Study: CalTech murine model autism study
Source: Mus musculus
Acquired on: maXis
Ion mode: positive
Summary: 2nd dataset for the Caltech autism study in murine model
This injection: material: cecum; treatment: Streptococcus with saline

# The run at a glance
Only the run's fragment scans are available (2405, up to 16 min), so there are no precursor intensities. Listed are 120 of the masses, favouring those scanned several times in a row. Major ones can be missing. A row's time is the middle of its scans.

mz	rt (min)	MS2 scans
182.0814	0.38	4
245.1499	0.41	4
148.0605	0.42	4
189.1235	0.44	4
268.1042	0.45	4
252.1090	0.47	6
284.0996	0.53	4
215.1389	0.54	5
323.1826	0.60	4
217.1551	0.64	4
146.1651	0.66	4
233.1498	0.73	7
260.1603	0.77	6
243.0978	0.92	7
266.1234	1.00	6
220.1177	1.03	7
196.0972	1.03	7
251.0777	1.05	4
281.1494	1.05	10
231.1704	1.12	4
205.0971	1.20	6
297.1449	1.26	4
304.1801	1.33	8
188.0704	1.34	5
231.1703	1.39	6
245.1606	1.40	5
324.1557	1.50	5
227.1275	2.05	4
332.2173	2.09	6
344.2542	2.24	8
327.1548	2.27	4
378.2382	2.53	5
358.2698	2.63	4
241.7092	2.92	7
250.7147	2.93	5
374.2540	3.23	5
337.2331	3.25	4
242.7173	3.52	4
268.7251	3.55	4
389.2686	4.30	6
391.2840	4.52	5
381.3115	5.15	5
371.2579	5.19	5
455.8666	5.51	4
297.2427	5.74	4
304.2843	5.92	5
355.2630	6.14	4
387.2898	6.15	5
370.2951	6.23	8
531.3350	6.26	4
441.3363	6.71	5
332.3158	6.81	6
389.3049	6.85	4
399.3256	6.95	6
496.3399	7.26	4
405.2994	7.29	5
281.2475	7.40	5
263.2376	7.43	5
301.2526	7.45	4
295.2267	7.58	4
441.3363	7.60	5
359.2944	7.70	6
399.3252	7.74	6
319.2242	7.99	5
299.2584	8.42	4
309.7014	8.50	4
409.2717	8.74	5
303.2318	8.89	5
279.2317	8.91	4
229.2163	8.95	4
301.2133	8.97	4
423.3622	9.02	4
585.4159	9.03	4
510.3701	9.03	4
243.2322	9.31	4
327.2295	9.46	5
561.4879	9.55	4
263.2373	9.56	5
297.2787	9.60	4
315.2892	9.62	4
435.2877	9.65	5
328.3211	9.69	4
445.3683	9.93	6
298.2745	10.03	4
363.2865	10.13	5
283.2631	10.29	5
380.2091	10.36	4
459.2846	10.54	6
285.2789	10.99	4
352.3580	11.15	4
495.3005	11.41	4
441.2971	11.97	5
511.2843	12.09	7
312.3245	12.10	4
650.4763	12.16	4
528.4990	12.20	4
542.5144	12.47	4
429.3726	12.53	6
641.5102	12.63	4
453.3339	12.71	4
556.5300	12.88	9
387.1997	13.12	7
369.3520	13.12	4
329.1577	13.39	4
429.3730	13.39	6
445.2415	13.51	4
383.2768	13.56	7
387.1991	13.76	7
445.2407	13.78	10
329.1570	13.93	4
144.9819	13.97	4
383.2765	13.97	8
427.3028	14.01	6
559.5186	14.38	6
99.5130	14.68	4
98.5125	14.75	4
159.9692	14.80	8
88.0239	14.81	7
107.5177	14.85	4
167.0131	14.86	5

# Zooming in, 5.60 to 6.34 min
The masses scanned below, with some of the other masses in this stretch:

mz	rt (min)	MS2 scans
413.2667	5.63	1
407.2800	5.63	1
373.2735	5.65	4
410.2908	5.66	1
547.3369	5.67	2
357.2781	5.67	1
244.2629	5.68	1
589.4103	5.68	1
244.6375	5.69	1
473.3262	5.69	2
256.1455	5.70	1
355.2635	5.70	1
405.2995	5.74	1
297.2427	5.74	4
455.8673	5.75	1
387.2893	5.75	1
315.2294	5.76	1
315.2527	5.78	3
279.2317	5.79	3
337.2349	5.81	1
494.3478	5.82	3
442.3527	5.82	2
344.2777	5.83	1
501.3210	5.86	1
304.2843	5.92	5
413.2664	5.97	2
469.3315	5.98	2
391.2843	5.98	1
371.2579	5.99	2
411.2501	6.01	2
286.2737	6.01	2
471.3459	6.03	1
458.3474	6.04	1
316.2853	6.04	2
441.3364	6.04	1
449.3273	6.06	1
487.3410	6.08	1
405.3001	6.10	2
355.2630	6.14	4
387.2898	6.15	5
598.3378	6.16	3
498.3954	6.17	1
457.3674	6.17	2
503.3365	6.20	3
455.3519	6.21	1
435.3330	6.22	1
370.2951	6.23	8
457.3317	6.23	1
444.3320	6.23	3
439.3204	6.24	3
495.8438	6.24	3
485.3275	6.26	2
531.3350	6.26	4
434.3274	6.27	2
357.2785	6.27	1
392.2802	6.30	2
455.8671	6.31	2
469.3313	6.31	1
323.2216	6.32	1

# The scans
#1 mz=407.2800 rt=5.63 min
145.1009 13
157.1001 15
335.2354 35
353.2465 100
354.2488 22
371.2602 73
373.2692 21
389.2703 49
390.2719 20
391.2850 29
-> Ion formula C24H39O5+; adduct and structure open.
Assigned peaks:
  145.1009: C11H13+
  353.2465: C24H33O2+
  371.2602: C24H35O3+
  389.2703: C24H37O4+
Possible structures (probability):
  0.07 CC(CCC(=O)O)C1CCC2C3C(O)C(O)C4CC(O)CCC4(C)C3CC(O)C12C as [M+H-H2O]+
  0.04 CC(CCC(=O)O)C1CCC2C(CC=O)C(C3(C)CCC(O)CC3=O)CCC12C as [M+H]+
  0.89 not listed

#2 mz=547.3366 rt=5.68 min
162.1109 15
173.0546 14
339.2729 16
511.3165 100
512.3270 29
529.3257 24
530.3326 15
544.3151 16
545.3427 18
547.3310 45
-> Best ion formula, uncertain: C30H47N2O7+.
Assigned peaks:
  511.3165: C30H43N2O5+
  512.3270: C30H44N2O5+•
  529.3257: C30H45N2O6+

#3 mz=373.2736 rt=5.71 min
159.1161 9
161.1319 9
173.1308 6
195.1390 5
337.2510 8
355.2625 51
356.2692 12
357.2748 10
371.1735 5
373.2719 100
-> Ion formula C24H37O3+; adduct and structure open. Class: Steroids and steroid derivatives.
Assigned peaks:
  159.1161: C12H15+
  161.1319: C12H17+
  195.1390: C12H19O2+
  355.2625: C24H35O2+
  373.2719: C24H37O3+ precursor

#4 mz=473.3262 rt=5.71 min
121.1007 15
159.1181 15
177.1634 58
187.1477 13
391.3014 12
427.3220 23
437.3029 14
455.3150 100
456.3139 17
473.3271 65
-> Ion formula C29H45O5+; adduct and structure open.
Assigned peaks:
  121.1007: C9H13+
  177.1634: C13H21+
  187.1477: C14H19+
  391.3014: C28H39O+
  427.3220: C28H43O3+
  455.3150: C29H43O4+
  473.3271: C29H45O5+ precursor

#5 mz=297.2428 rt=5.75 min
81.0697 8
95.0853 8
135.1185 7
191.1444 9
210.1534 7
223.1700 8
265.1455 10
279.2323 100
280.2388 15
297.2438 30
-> Ion formula C18H33O3+; adduct and structure open.
Assigned peaks:
  81.0697: C6H9+
  95.0853: C7H11+
  223.1700: C14H23O2+
  279.2323: C18H31O2+
  297.2438: C18H33O3+ precursor

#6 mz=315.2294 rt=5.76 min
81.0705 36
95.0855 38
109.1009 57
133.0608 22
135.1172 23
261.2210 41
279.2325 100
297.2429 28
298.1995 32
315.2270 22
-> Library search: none. No formula scored well. Small ions: 135.1172 C10H15+, 109.1009 C8H13+, 95.0855 C7H11+, 81.0705 C6H9+.

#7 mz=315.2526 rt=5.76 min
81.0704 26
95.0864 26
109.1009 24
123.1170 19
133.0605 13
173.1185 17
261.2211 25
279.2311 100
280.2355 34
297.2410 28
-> Ion formula C18H35O4+; adduct and structure open.
Assigned peaks:
  81.0704: C6H9+
  95.0864: C7H11+
  109.1009: C8H13+
  123.1170: C9H15+
  261.2211: C18H29O+
  279.2311: C18H31O2+

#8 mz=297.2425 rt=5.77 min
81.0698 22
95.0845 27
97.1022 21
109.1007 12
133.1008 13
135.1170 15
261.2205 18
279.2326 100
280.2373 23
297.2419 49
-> Ion formula C18H33O3+; adduct and structure open.
Assigned peaks:
  81.0698: C6H9+
  97.1022: C7H13+
  109.1007: C8H13+
  133.1008: C10H13+
  135.1170: C10H15+
  261.2205: C18H29O+
  279.2326: C18H31O2+
  297.2419: C18H33O3+ precursor

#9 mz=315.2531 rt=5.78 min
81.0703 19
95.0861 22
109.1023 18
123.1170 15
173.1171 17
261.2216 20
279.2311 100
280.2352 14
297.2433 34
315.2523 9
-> Ion formula C18H35O4+; adduct and structure open.
Assigned peaks:
  81.0703: C6H9+
  95.0861: C7H11+
  123.1170: C9H15+
  173.1171: C9H17O3+
  261.2216: C18H29O+
  279.2311: C18H31O2+
  297.2433: C18H33O3+
  315.2523: C18H35O4+ precursor

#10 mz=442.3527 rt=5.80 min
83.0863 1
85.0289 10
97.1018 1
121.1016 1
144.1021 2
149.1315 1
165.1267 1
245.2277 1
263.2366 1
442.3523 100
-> CAR 18:1;O, C25H47NO5, [M+H]+; acylcarnitine by its class-specific fragments.
Assigned peaks:
  83.0863: C6H11+
  85.0289: C4H5O2+
  97.1018: C7H13+
  121.1016: C9H13+
  144.1021: C7H14NO2+
  165.1267: C11H17O+
  263.2366: C18H31O+
  442.3523: C25H48NO5+ precursor

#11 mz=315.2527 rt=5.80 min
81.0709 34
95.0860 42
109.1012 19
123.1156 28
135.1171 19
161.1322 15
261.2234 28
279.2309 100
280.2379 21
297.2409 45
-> Ion formula C18H35O4+; adduct and structure open. This ion alone may not settle the call.
Assigned peaks:
  81.0709: C6H9+
  95.0860: C7H11+
  109.1012: C8H13+
  135.1171: C10H15+
  161.1322: C12H17+
  279.2309: C18H31O2+

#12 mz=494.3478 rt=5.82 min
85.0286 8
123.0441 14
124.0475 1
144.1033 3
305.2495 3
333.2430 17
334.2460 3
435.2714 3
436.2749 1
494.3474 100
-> Fragments are those of a acylcarnitine. Mass fits CAR 21:4;O2, C28H47NO6, as [M+H]+.
Assigned peaks:
  85.0286: C4H5O2+
  123.0441: C7H7O2+
  333.2430: C21H33O3+
  494.3474: C28H48NO6+ precursor

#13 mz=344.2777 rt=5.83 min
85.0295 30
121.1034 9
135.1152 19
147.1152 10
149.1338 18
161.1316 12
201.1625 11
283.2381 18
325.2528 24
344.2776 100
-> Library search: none. No formula scored well.

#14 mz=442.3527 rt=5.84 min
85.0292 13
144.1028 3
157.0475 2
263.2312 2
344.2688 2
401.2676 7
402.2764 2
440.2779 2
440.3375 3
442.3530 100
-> [M+H]+ of CAR 18:1;O, C25H47NO5 (rule-based lipid annotation).
Assigned peaks:
  85.0292: C4H5O2+
  144.1028: C7H14NO2+
  442.3530: C25H48NO5+ precursor

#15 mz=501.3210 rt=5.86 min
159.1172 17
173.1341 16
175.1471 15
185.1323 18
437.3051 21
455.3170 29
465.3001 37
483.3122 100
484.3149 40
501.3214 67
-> Ion formula C30H45O6+; adduct and structure open.
Assigned peaks:
  159.1172: C12H15+
  185.1323: C14H17+
  437.3051: C29H41O3+
  455.3170: C29H43O4+
  465.3001: C30H41O4+
  483.3122: C30H43O5+
  501.3214: C30H45O6+ precursor

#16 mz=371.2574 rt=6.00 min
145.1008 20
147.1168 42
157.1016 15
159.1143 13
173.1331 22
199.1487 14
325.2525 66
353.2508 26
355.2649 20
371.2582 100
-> Ion formula C24H35O3+; adduct and structure open.
Assigned peaks:
  145.1008: C11H13+
  147.1168: C11H15+
  157.1016: C12H13+
  173.1331: C13H17+
  199.1487: C15H19+
  325.2525: C23H33O+
  371.2582: C24H35O3+ precursor

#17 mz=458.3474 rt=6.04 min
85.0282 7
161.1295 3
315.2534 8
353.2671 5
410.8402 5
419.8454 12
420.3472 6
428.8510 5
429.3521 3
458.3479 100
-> Level 3: CAR 18:1;O2 | C25H47NO6 | [M+H]+.
Assigned peaks:
  85.0282: C4H5O2+
  315.2534: C18H35O4+
  458.3479: C25H48NO6+ precursor

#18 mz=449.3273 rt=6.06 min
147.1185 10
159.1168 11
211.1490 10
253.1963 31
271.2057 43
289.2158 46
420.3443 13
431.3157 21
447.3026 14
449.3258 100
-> Best ion formula, uncertain: C27H45O5+.

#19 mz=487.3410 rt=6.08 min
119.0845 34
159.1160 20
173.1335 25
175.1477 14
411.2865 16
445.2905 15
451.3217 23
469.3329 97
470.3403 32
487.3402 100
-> Ion formula C30H47O5+; adduct and structure open.
Assigned peaks:
  173.1335: C13H17+
  175.1477: C13H19+
  451.3217: C30H43O3+
  469.3329: C30H45O4+
  470.3403: C30H46O4+•

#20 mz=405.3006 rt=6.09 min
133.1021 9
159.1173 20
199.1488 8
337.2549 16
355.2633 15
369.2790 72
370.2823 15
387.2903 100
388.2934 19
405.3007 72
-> Ion C25H41O4+, likely [M+H]+ of C25H40O4; structure open.
Assigned peaks:
  133.1021: C10H13+
  159.1173: C12H15+
  199.1488: C15H19+
  355.2633: C24H35O2+
  369.2790: C25H37O2+
  387.2903: C25H39O3+
  405.3007: C25H41O4+ precursor

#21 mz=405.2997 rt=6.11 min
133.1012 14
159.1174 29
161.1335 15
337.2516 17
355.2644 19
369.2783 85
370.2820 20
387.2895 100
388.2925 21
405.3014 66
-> Ion C25H41O4+, likely [M+H]+ of C25H40O4; structure open.
Assigned peaks:
  133.1012: C10H13+
  159.1174: C12H15+
  161.1335: C12H17+
  337.2516: C24H33O+
  355.2644: C24H35O2+
  369.2783: C25H37O2+
  387.2895: C25H39O3+
  405.3014: C25H41O4+ precursor

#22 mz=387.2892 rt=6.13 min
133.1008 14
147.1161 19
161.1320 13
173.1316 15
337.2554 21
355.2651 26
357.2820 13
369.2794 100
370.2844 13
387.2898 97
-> Comes out with scan 20, and the two masses fit one molecule, C25H40O4, as [M+H]+ there and [M+H-H2O]+ here. The ion is then C25H39O3+.
Assigned peaks:
  133.1008: C10H13+
  147.1161: C11H15+
  161.1320: C12H17+
  355.2651: C24H35O2+
  369.2794: C25H37O2+

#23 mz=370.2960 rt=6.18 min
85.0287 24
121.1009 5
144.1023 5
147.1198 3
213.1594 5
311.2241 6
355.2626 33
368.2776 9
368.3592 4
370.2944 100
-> Level 3: CAR 14:1 | C21H39NO4 | [M+H]+. Double-bond position and branching are not determined.
Assigned peaks:
  85.0287: C4H5O2+
  121.1009: C9H13+
  144.1023: C7H14NO2+
  370.2944: C21H40NO4+ precursor

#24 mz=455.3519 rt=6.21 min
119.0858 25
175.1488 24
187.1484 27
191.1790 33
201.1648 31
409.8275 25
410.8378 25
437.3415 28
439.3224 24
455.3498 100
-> Ion formula C30H47O3+; adduct and structure open.
Assigned peaks:
  119.0858: C9H11+
  175.1488: C13H19+
  187.1484: C14H19+
  191.1790: C14H23+
  201.1648: C15H21+
  437.3415: C30H45O2+
  439.3224: C29H43O3+
  455.3498: C30H47O3+ precursor

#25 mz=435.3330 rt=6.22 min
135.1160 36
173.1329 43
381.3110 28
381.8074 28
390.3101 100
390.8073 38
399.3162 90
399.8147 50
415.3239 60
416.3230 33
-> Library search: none. No formula scored well. Small ions: 173.1329 C13H17+.

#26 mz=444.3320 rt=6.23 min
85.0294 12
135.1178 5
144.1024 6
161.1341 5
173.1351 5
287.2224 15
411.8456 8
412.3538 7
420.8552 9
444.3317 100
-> acylcarnitine; CAR 17:1;O2; C24H45NO6; [M+H]+. Only the carbons, unsaturation and extra oxygens of the chain are known.
Assigned peaks:
  85.0294: C4H5O2+
  135.1178: C10H15+
  144.1024: C7H14NO2+
  287.2224: C16H31O4+
  444.3317: C24H46NO6+ precursor

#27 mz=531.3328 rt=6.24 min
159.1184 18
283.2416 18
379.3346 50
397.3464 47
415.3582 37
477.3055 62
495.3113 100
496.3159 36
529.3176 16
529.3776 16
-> Best ion formula, uncertain: C28H51O7S+. A better scan would help confirm this.

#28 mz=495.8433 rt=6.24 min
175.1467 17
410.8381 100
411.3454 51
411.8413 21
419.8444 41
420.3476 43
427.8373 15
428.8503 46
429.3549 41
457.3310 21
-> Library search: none. No formula scored well.

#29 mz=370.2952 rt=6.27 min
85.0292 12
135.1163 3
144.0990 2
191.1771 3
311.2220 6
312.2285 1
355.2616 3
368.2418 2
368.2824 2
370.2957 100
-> Ion formula C21H40NO4+; adduct and structure open.
Assigned peaks:
  85.0292: C4H5O2+
  135.1163: C10H15+
  311.2220: C18H31O4+
  370.2957: C21H40NO4+ precursor

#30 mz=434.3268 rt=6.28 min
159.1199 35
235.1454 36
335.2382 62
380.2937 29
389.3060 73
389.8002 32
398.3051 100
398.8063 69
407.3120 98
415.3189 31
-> Ion formula C26H44NO4+; adduct and structure open.

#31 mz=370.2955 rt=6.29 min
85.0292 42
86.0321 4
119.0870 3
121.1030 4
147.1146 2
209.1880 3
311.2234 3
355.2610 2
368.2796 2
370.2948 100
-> Ion formula C21H40NO4+; adduct and structure open.
Assigned peaks:
  85.0292: C4H5O2+
  311.2234: C18H31O4+
  370.2948: C21H40NO4+ precursor

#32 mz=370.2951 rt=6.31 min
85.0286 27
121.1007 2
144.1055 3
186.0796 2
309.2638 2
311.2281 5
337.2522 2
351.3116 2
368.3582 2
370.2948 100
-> Ion formula C21H40NO4+; adduct and structure open.
Assigned peaks:
  85.0286: C4H5O2+
  121.1007: C9H13+
  370.2948: C21H40NO4+ precursor

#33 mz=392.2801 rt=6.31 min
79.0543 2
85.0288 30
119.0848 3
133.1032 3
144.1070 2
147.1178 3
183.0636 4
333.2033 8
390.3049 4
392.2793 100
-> Best ion formula, uncertain: C23H38NO4+.
Assigned peaks:
  79.0543: C6H7+
  85.0288: C4H5O2+
  119.0848: C9H11+
  147.1178: C11H15+
  392.2793: C23H38NO4+ precursor

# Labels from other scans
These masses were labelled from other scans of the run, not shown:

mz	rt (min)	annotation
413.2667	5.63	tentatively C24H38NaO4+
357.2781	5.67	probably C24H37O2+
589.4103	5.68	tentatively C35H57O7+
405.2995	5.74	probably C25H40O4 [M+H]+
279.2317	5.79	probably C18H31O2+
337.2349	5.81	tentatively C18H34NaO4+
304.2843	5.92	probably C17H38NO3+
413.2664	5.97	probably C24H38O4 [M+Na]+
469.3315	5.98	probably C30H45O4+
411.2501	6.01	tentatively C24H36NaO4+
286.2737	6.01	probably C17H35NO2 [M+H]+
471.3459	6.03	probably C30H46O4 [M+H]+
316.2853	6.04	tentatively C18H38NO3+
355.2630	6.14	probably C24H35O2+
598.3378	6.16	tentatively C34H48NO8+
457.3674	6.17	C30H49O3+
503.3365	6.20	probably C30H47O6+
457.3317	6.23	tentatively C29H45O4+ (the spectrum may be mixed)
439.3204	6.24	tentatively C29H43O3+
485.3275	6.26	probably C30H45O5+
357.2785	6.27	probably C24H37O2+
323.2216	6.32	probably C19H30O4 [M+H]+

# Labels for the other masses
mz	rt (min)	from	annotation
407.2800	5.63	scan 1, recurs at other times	C24H39O5+ (perhaps background, or a peak's tail)
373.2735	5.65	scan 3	C24H37O3+
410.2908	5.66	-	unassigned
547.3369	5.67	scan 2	tentatively C30H47N2O7+
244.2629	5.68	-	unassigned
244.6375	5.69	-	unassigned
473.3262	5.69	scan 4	C29H45O5+
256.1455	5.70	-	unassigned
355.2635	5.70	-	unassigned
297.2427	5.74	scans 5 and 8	C18H33O3+
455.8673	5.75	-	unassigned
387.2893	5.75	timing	probably [M+H-H2O]+ of the molecule that gives 405.2995 (C25H40O4)
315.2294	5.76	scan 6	unassigned
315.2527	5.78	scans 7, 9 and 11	C18H35O4+
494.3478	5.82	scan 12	CAR 21:4;O2, C28H47NO6 [M+H]+
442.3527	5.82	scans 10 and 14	CAR 18:1;O, C25H47NO5 [M+H]+
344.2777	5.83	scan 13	unassigned
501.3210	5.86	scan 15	C30H45O6+
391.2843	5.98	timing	probably [M+H]+ of the molecule that gives 413.2664 (C24H38O4)
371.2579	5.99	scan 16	C24H35O3+
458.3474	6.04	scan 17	CAR 18:1;O2, C25H47NO6 [M+H]+
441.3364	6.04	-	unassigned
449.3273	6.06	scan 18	tentatively C27H45O5+
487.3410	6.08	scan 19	C30H47O5+
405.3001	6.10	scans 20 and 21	probably C25H40O4 [M+H]+
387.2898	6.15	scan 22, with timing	probably [M+H-H2O]+ of the molecule that gives 405.3001 (C25H40O4)
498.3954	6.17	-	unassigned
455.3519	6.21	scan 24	C30H47O3+
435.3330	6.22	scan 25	unassigned
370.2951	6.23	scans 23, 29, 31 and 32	CAR 14:1, C21H39NO4 [M+H]+
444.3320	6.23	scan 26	CAR 17:1;O2, C24H45NO6 [M+H]+
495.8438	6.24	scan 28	unassigned
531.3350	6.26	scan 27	tentatively C28H51O7S+
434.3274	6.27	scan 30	probably C26H44NO4+
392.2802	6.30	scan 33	tentatively C23H38NO4+
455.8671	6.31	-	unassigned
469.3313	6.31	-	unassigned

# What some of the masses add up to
- At 5.74 min, 2 masses probably come from one molecule, C25H40O4: 405.2995 [M+H]+ and 387.2893 [M+H-H2O]+.
- At 5.97 min, 2 masses probably come from one molecule, C24H38O4: 413.2664 [M+Na]+ and 391.2843 [M+H]+.
- At 6.10 min, 2 masses probably come from one molecule, C25H40O4: 405.3001 [M+H]+ and 387.2898 [M+H-H2O]+.